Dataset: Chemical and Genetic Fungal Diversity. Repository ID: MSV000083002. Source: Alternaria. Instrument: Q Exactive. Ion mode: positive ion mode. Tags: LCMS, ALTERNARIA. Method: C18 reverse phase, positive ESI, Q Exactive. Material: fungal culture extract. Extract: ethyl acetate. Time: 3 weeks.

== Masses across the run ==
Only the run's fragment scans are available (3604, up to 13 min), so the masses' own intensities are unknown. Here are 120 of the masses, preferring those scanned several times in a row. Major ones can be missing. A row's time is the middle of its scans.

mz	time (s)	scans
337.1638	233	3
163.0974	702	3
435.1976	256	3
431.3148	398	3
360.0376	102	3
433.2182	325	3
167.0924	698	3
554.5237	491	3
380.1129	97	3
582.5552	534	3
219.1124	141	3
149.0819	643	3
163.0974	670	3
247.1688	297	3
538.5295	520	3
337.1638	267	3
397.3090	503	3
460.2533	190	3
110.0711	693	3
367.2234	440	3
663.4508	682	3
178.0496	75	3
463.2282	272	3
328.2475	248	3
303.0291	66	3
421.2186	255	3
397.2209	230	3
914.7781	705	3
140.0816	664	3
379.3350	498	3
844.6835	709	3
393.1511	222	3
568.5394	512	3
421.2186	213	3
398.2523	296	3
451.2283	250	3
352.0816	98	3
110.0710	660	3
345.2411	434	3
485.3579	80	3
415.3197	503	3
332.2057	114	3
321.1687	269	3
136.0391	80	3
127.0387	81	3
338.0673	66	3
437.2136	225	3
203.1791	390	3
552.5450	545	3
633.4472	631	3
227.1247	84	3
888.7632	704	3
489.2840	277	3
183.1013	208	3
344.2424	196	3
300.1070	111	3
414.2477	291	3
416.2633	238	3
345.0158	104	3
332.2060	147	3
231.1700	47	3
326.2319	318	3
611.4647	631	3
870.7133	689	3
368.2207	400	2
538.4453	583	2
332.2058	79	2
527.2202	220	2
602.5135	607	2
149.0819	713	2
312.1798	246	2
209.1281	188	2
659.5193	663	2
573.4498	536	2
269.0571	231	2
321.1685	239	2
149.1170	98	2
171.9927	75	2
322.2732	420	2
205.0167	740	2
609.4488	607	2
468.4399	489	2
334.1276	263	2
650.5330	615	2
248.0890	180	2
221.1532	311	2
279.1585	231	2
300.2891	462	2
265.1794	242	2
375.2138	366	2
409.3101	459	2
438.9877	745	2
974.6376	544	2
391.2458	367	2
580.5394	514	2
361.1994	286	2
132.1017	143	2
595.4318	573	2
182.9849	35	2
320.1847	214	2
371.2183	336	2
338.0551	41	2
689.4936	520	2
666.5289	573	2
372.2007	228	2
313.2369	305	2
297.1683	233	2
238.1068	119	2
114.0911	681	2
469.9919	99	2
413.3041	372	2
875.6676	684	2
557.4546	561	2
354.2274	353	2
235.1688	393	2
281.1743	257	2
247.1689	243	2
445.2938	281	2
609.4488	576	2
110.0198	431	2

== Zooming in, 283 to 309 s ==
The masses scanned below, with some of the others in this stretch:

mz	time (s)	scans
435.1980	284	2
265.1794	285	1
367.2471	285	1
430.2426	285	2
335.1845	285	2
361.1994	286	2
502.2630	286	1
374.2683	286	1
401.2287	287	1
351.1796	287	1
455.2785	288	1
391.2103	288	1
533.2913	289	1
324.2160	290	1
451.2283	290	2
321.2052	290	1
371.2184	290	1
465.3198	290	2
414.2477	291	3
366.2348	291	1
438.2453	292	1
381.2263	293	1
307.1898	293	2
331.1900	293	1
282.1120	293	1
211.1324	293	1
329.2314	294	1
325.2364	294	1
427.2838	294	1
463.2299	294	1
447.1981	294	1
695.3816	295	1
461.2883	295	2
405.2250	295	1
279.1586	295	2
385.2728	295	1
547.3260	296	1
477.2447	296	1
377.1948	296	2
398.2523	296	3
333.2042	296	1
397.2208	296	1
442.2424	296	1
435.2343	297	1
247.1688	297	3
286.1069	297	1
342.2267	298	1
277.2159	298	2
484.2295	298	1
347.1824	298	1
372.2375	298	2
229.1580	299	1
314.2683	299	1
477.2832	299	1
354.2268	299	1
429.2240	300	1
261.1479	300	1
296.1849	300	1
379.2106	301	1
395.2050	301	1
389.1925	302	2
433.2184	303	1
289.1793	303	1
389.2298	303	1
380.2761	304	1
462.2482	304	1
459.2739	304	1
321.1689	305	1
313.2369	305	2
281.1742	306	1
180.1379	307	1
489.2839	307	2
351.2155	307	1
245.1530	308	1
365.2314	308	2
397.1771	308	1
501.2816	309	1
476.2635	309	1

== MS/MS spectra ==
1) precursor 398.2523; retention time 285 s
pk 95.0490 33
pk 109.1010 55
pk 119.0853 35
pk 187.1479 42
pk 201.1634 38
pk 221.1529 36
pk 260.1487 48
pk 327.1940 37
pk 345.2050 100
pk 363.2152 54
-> Ion formula C21H36NO6+; adduct and structure open. (p = 0.95).
Peaks: 95.0490 = C6H7O+; 109.1010 = C8H13+; 119.0853 = C9H11+; 187.1479 = C14H19+; 201.1634 = C15H21+; 221.1529 = C14H21O2+; 260.1487 = C12H22NO5+; 327.1940 = C21H27O3+; 345.2050 = C21H29O4+; 363.2152 = C21H31O5+

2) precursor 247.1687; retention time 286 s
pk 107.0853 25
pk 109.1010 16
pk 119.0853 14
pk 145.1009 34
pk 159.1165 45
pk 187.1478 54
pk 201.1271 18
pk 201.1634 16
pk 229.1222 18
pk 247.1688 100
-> Ion formula C16H23O2+; adduct and structure open. (p = 1.00).
Peaks: 107.0853 = C8H11+; 109.1010 = C8H13+; 119.0853 = C9H11+; 145.1009 = C11H13+; 159.1165 = C12H15+; 187.1478 = C14H19+; 201.1271 = C14H17O+; 201.1634 = C15H21+; 247.1688 = precursor

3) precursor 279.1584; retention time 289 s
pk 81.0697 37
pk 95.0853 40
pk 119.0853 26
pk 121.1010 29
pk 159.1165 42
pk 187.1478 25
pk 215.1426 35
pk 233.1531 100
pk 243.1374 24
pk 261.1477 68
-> Likely formula C16H22O4 ([M+H]+, ion C16H23O4+). (p = 0.93).
Peaks: 81.0697 = C6H9+; 95.0853 = C7H11+; 119.0853 = C9H11+; 159.1165 = C12H15+; 187.1478 = C14H19+; 215.1426 = C15H19O+; 233.1531 = C15H21O2+; 243.1374 = C16H19O2+; 261.1477 = C16H21O3+

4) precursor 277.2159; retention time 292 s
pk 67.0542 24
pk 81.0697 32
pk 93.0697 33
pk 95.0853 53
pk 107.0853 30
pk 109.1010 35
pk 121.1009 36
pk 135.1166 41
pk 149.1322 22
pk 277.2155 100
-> Ion formula C18H29O2+; adduct and structure open. (p = 1.00).
Peaks: 67.0542 = C5H7+; 81.0697 = C6H9+; 93.0697 = C7H9+; 95.0853 = C7H11+; 107.0853 = C8H11+; 109.1010 = C8H13+; 135.1166 = C10H15+; 149.1322 = C11H17+; 277.2155 = precursor

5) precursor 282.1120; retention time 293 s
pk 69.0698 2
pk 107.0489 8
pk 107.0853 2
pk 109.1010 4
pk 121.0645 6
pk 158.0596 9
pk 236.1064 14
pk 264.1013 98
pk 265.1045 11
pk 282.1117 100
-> Likely formula C17H15NO3 ([M+H]+, ion C17H16NO3+). (p = 0.93).
Peaks: 107.0489 = C7H7O+; 121.0645 = C8H9O+; 158.0596 = C10H8NO+; 236.1064 = C16H14NO+; 264.1013 = C17H14NO2+; 282.1117 = precursor

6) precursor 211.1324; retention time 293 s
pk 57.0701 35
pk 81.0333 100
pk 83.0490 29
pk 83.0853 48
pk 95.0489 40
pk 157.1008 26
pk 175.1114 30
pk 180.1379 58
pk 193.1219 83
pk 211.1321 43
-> Ion formula C12H19O3+; adduct and structure open. (p = 1.00).
Possible structures for C12H18O3 [M+H]+ (probability): 0.34 2-furan-octanoic acid, O=C(O)CCCCCCCc1ccco1; 0.66 other
Peaks: 57.0701 = C4H9+; 81.0333 = C5H5O+; 83.0490 = C5H7O+; 83.0853 = C6H11+; 95.0489 = C6H7O+; 157.1008 = C12H13+; 175.1114 = C12H15O+; 193.1219 = C12H17O2+; 211.1321 = precursor

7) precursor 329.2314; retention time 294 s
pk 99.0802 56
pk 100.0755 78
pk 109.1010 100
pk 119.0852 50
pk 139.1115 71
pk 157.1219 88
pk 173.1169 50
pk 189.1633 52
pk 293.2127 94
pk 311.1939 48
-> Likely formula C18H32O5 ([M+H]+, ion C18H33O5+). (p = 0.77).
Peaks: 99.0802 = C6H11O+; 109.1010 = C8H13+; 119.0852 = C9H11+; 139.1115 = C9H15O+; 157.1219 = C9H17O2+; 173.1169 = C9H17O3+

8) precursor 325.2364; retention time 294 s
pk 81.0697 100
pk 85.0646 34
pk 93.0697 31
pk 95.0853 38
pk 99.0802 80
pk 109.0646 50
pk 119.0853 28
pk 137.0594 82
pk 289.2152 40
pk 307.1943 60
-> Ion formula C19H33O4+; adduct and structure open. (p = 1.00).
Peaks: 81.0697 = C6H9+; 85.0646 = C5H9O+; 93.0697 = C7H9+; 95.0853 = C7H11+; 99.0802 = C6H11O+; 109.0646 = C7H9O+; 119.0853 = C9H11+; 137.0594 = C8H9O2+; 289.2152 = C19H29O2+

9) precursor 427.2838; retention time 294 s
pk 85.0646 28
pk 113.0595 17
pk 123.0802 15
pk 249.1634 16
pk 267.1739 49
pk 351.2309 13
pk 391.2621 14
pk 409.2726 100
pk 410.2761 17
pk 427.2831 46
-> Ion formula C27H39O4+; adduct and structure open. (p = 0.99). Likely class: Steroids and steroid derivatives.
Peaks: 85.0646 = C5H9O+; 113.0595 = C6H9O2+; 123.0802 = C8H11O+; 249.1634 = C19H21+; 267.1739 = C19H23O+; 351.2309 = C24H31O2+; 391.2621 = C27H35O2+; 409.2726 = C27H37O3+; 427.2831 = precursor

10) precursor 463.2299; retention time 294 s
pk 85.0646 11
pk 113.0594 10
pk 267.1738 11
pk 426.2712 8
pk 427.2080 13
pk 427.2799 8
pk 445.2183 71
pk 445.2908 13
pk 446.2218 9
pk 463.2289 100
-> Likely formula C23H36O8 ([M+Na]+, ion C23H36NaO8+). (p = 0.96).
Peaks: 85.0646 = C5H9O+; 113.0594 = C6H9O2+; 445.2183 = C23H34NaO7+; 463.2289 = precursor

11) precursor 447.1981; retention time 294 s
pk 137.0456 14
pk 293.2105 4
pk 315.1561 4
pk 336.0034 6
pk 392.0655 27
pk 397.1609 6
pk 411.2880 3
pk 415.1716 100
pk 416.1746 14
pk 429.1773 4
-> Likely formula C22H32O8 ([M+Na]+, ion C22H32NaO8+). (p = 0.94).
Peaks: 293.2105 = C18H29O3+; 315.1561 = C17H24NaO4+; 415.1716 = C21H28NaO7+

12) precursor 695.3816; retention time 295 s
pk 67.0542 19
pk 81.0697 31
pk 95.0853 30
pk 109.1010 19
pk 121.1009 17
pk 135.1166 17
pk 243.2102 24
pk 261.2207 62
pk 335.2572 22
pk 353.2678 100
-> Ion formula probably C33H59O15+. (p = 0.55).
Peaks: 67.0542 = C5H7+; 81.0697 = C6H9+; 95.0853 = C7H11+; 109.1010 = C8H13+; 135.1166 = C10H15+; 243.2102 = C18H27+; 261.2207 = C18H29O+; 335.2572 = C21H35O3+; 353.2678 = C21H37O4+

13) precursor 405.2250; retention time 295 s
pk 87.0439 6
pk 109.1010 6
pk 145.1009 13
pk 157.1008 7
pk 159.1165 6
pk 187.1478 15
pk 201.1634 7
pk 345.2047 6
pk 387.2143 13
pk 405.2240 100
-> Likely formula C23H32O6 ([M+H]+, ion C23H33O6+). This scan alone may not settle the call. (p = 0.77).
Peaks: 87.0439 = C4H7O2+; 109.1010 = C8H13+; 145.1009 = C11H13+; 157.1008 = C12H13+; 159.1165 = C12H15+; 187.1478 = C14H19+; 201.1634 = C15H21+; 345.2047 = C21H29O4+; 405.2240 = precursor

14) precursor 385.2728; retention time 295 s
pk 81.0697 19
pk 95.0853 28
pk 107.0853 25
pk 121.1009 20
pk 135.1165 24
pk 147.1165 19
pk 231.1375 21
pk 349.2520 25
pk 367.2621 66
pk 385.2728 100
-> Ion formula C25H37O3+; adduct and structure open. (p = 1.00).
Peaks: 81.0697 = C6H9+; 95.0853 = C7H11+; 107.0853 = C8H11+; 135.1165 = C10H15+; 231.1375 = C15H19O2+; 349.2520 = C25H33O+; 367.2621 = C25H35O2+; 385.2728 = precursor

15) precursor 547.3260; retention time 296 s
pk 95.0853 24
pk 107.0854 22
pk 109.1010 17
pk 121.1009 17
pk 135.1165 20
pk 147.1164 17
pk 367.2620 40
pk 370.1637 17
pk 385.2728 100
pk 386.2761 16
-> Likely formula C31H46O8 ([M+H]+, ion C31H47O8+). (p = 0.85).
Peaks: 95.0853 = C7H11+; 107.0854 = C8H11+; 109.1010 = C8H13+; 135.1165 = C10H15+; 367.2620 = C25H35O2+; 385.2728 = C25H37O3+

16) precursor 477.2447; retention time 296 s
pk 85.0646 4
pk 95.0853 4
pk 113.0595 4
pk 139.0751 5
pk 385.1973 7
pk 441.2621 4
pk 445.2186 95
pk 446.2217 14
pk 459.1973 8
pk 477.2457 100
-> Likely formula C24H38O8 ([M+Na]+, ion C24H38NaO8+). (p = 0.95).
Peaks: 85.0646 = C5H9O+; 95.0853 = C7H11+; 113.0595 = C6H9O2+; 139.0751 = C8H11O2+; 385.1973 = C21H30NaO5+; 445.2186 = C23H34NaO7+; 477.2457 = precursor

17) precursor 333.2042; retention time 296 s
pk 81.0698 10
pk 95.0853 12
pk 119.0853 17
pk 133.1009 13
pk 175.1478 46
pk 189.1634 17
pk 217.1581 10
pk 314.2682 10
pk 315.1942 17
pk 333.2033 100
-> Neutral losses: H2O to 315.1942. Low-mass fragments fit 119.0853 C9H11+, 95.0853 C7H11+, 81.0698 C6H9+.

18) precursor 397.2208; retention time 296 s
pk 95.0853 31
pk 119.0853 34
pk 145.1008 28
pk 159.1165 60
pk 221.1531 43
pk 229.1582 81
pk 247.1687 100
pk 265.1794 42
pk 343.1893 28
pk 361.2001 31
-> Ion formula probably C21H33O7+. (p = 0.87).
Peaks: 95.0853 = C7H11+; 119.0853 = C9H11+; 145.1008 = C11H13+; 159.1165 = C12H15+; 221.1531 = C14H21O2+; 229.1582 = C16H21O+; 247.1687 = C16H23O2+; 265.1794 = C16H25O3+; 343.1893 = C21H27O4+; 361.2001 = C21H29O5+

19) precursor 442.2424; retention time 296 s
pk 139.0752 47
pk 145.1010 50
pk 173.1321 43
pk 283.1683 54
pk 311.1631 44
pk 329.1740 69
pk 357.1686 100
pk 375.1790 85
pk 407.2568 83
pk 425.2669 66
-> Appears at about the same time as scan 11, and the two masses fit one molecule, C22H32O8, as [M+Na]+ there and [M+NH4]+ here. So this ion is probably C22H36NO8+.
Possible structures for C22H32O8 [M+NH4]+ (probability): 0.21 Phoxalone, COC1C(O)C(O)C2OC1(O)CCC(=O)OC(c1ccccc1)C(O)C(C)CC2C; 0.79 other
Peaks: 139.0752 = C8H11O2+; 145.1010 = C11H13+; 173.1321 = C13H17+; 283.1683 = C19H23O2+; 311.1631 = C20H23O3+; 329.1740 = C20H25O4+; 357.1686 = C21H25O5+; 375.1790 = C21H27O6+

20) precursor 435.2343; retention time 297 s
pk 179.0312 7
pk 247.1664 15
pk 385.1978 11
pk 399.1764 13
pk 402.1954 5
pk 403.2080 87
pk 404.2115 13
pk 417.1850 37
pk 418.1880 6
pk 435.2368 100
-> Likely formula C22H36O7 ([M+Na]+, ion C22H36NaO7+). (p = 0.98).
Peaks: 179.0312 = C7H8NaO4+; 247.1664 = C14H24NaO2+; 403.2080 = C21H32NaO6+; 435.2368 = precursor

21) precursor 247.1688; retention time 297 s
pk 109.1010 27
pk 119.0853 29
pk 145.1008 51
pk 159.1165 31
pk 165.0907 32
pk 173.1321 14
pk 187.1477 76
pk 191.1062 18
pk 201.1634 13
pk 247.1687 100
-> Ion formula C16H23O2+; adduct and structure open. (p = 1.00).
Peaks: 109.1010 = C8H13+; 119.0853 = C9H11+; 145.1008 = C11H13+; 159.1165 = C12H15+; 165.0907 = C10H13O2+; 173.1321 = C13H17+; 187.1477 = C14H19+; 191.1062 = C12H15O2+; 201.1634 = C15H21+; 247.1687 = precursor

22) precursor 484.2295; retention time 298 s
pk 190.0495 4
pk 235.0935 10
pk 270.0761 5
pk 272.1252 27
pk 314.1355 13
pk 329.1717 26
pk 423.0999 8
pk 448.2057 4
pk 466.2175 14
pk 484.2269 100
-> Likely formula C25H35NO7 ([M+Na]+, ion C25H35NNaO7+). This scan alone may not settle the call. (p = 0.86).
Peaks: 190.0495 = C10H8NO3+; 235.0935 = C11H16NaO4+; 270.0761 = C15H12NO4+; 272.1252 = C14H19NNaO3+; 314.1355 = C16H21NNaO4+; 329.1717 = C18H26NaO4+; 466.2175 = C25H33NNaO6+; 484.2269 = precursor

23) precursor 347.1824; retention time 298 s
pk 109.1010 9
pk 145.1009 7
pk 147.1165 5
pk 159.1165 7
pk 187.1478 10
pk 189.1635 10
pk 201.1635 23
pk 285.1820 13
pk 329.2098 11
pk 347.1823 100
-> Likely formula C18H28O5 ([M+Na]+, ion C18H28NaO5+). This ion alone may not settle the call. (p = 0.78).
Peaks: 109.1010 = C8H13+; 145.1009 = C11H13+; 159.1165 = C12H15+; 187.1478 = C14H19+; 189.1635 = C14H21+; 201.1635 = C15H21+; 285.1820 = C17H26NaO2+; 347.1823 = precursor

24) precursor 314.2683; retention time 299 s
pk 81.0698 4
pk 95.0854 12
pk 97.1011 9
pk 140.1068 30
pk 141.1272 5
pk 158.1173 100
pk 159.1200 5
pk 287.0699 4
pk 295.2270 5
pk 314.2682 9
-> Likely formula C18H35NO3 ([M+H]+, ion C18H36NO3+). (p = 0.78).
Peaks: 81.0698 = C6H9+; 95.0854 = C7H11+; 97.1011 = C7H13+; 140.1068 = C8H14NO+; 141.1272 = C9H17O+; 158.1173 = C8H16NO2+; 314.2682 = precursor

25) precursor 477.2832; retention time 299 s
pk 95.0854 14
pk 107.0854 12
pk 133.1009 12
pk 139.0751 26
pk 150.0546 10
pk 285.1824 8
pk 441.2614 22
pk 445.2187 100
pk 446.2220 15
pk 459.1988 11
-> Ion formula probably C27H41O7+.

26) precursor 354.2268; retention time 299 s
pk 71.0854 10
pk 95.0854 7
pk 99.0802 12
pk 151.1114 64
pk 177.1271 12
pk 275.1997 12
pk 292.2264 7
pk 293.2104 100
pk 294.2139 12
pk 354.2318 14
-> Ion formula probably C19H32NO5+. (p = 0.77).
Peaks: 71.0854 = C5H11+; 95.0854 = C7H11+; 99.0802 = C6H11O+; 151.1114 = C10H15O+; 177.1271 = C12H17O+; 275.1997 = C18H27O2+; 292.2264 = C18H30NO2+; 293.2104 = C18H29O3+

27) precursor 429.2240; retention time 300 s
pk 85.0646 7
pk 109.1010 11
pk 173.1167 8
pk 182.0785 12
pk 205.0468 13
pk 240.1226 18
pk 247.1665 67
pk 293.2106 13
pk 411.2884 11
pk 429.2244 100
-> Likely formula C23H34O6 ([M+Na]+, ion C23H34NaO6+). (p = 0.87).
Peaks: 85.0646 = C5H9O+; 109.1010 = C8H13+; 173.1167 = C9H17O3+; 205.0468 = C9H10NaO4+; 247.1665 = C14H24NaO2+; 293.2106 = C18H29O3+; 429.2244 = precursor

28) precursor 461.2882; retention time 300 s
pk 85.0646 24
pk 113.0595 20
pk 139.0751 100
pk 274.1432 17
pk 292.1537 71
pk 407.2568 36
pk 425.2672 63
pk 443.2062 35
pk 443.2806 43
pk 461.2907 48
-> Ion formula C27H41O6+; adduct and structure open. (p = 0.99).
Peaks: 85.0646 = C5H9O+; 113.0595 = C6H9O2+; 139.0751 = C8H11O2+; 407.2568 = C27H35O3+; 425.2672 = C27H37O4+; 461.2907 = precursor

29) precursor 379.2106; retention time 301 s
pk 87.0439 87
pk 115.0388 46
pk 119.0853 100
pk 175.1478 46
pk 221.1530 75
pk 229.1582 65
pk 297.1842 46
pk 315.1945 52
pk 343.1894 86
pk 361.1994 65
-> Ion formula C21H31O6+; adduct and structure open. (p = 1.00).
Peaks: 87.0439 = C4H7O2+; 115.0388 = C5H7O3+; 119.0853 = C9H11+; 175.1478 = C13H19+; 221.1530 = C14H21O2+; 229.1582 = C16H21O+; 297.1842 = C20H25O2+; 315.1945 = C20H27O3+; 343.1894 = C21H27O4+; 361.1994 = C21H29O5+

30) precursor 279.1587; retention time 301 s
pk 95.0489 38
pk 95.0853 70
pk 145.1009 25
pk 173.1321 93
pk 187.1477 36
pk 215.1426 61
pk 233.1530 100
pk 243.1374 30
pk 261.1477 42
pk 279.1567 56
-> Ion formula C16H23O4+; adduct and structure open. (p = 1.00).
Peaks: 95.0489 = C6H7O+; 95.0853 = C7H11+; 145.1009 = C11H13+; 173.1321 = C13H17+; 187.1477 = C14H19+; 215.1426 = C15H19O+; 233.1530 = C15H21O2+; 243.1374 = C16H19O2+; 261.1477 = C16H21O3+; 279.1567 = precursor

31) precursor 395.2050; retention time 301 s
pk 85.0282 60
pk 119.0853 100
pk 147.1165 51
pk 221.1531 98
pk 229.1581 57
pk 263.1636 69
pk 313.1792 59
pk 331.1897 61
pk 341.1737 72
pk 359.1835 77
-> Likely formula C21H30O7 ([M+H]+, ion C21H31O7+). This scan alone may not settle the call. (p = 0.75).
Possible structures for C21H30O7 [M+H]+ (probability): 0.28 Emerone C, Cc1oc(=O)c2c(c1C)OC1(C)C(C2)C(C)C(C)(O)OC1C(O)C(=O)C(C)C; 0.72 other
Peaks: 85.0282 = C4H5O2+; 119.0853 = C9H11+; 221.1531 = C14H21O2+; 229.1581 = C16H21O+; 263.1636 = C16H23O3+; 313.1792 = C20H25O3+; 331.1897 = C20H27O4+; 341.1737 = C21H25O4+; 359.1835 = C21H27O5+

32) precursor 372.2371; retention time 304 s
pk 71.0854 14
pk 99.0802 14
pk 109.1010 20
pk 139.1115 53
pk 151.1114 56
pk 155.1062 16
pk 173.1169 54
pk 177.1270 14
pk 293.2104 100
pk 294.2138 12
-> Ion formula probably C19H34NO6+. This ion alone may not settle the call. (p = 0.72).
Peaks: 71.0854 = C5H11+; 99.0802 = C6H11O+; 109.1010 = C8H13+; 139.1115 = C9H15O+; 151.1114 = C10H15O+; 155.1062 = C9H15O2+; 173.1169 = C9H17O3+; 177.1270 = C12H17O+; 293.2104 = C18H29O3+

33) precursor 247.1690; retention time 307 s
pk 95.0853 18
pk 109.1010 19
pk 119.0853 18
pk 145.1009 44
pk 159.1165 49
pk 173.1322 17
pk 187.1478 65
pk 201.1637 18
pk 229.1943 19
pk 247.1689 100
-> Ion formula C16H23O2+; adduct and structure open. (p = 1.00).
Peaks: 95.0853 = C7H11+; 109.1010 = C8H13+; 119.0853 = C9H11+; 145.1009 = C11H13+; 159.1165 = C12H15+; 173.1322 = C13H17+; 187.1478 = C14H19+; 201.1637 = C15H21+; 247.1689 = precursor

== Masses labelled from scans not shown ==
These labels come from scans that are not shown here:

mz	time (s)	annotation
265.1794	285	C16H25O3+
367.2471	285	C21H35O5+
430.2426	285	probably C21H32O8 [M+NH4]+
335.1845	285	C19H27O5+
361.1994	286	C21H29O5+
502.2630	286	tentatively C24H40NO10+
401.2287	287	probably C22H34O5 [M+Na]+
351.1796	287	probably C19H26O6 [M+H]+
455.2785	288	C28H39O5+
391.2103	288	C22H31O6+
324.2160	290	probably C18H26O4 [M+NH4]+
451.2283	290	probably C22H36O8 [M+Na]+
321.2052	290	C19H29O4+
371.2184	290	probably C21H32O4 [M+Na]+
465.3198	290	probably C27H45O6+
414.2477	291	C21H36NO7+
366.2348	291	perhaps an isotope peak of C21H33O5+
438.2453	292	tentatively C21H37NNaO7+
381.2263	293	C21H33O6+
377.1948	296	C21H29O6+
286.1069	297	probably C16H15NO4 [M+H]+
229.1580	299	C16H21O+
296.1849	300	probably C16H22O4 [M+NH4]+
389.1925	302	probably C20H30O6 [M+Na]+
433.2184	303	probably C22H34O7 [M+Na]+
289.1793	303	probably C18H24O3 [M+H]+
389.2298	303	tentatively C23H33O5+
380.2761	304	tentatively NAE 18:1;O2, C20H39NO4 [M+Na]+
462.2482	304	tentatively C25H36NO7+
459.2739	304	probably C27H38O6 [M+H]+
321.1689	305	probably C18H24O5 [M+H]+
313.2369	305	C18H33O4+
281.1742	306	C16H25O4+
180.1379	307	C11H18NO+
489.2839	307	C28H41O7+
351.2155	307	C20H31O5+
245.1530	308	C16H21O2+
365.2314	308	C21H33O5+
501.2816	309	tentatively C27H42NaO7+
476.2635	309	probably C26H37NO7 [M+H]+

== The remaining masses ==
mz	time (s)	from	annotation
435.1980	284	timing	probably [M+Na]+ of the molecule that gives 430.2426 (C21H32O8)
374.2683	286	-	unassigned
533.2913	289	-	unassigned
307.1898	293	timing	probably [M+H]+ of the molecule that gives 324.2160 (C18H26O4)
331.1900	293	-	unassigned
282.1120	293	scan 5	probably C17H15NO3 [M+H]+
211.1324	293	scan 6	C12H19O3+
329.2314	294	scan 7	probably C18H32O5 [M+H]+
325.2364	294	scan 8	C19H33O4+
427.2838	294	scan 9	C27H39O4+
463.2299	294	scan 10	probably C23H36O8 [M+Na]+
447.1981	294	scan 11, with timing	probably [M+Na]+ of the molecule that gives 442.2424 (C22H32O8)
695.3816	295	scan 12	tentatively C33H59O15+
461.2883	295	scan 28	C27H41O6+
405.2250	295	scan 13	probably C23H32O6 [M+H]+
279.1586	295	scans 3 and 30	probably C16H22O4 [M+H]+
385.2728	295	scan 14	C25H37O3+
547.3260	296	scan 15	probably C31H46O8 [M+H]+
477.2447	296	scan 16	probably C24H38O8 [M+Na]+
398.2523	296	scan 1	C21H36NO6+
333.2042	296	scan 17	unassigned
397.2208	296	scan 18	tentatively C21H33O7+
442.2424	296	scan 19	probably C22H32O8 [M+NH4]+
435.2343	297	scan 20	probably C22H36O7 [M+Na]+
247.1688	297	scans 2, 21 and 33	C16H23O2+
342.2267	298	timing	probably [M+NH4]+ of the molecule that gives 347.1824 (C18H28O5)
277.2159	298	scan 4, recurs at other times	C18H29O2+ (perhaps background, or a peak's tail)
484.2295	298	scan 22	probably C25H35NO7 [M+Na]+
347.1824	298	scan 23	probably C18H28O5 [M+Na]+
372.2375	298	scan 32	tentatively C19H34NO6+
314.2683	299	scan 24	probably C18H35NO3 [M+H]+
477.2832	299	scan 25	tentatively C27H41O7+
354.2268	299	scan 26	tentatively C19H32NO5+
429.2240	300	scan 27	probably C23H34O6 [M+Na]+
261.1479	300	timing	probably [M+H-H2O]+ of the molecule that gives 296.1849 (C16H22O4)
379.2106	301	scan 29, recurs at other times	C21H31O6+ (perhaps background, or a peak's tail)
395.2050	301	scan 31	probably C21H30O7 [M+H]+
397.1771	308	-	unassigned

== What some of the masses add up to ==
- At 285 s, 2 masses probably come from one molecule, C21H32O8: 430.2426 [M+NH4]+ and 435.1980 [M+Na]+.
- At 290 s, 2 masses probably come from one molecule, C18H26O4: 324.2160 [M+NH4]+ and 307.1898 [M+H]+.
- At 296 s, 2 masses probably come from one molecule, C22H32O8: 442.2424 [M+NH4]+ and 447.1981 [M+Na]+.
- At 298 s, 2 masses probably come from one molecule, C18H28O5: 347.1824 [M+Na]+ and 342.2267 [M+NH4]+.
- At 300 s, 2 masses probably come from one molecule, C16H22O4: 296.1849 [M+NH4]+ and 261.1479 [M+H-H2O]+.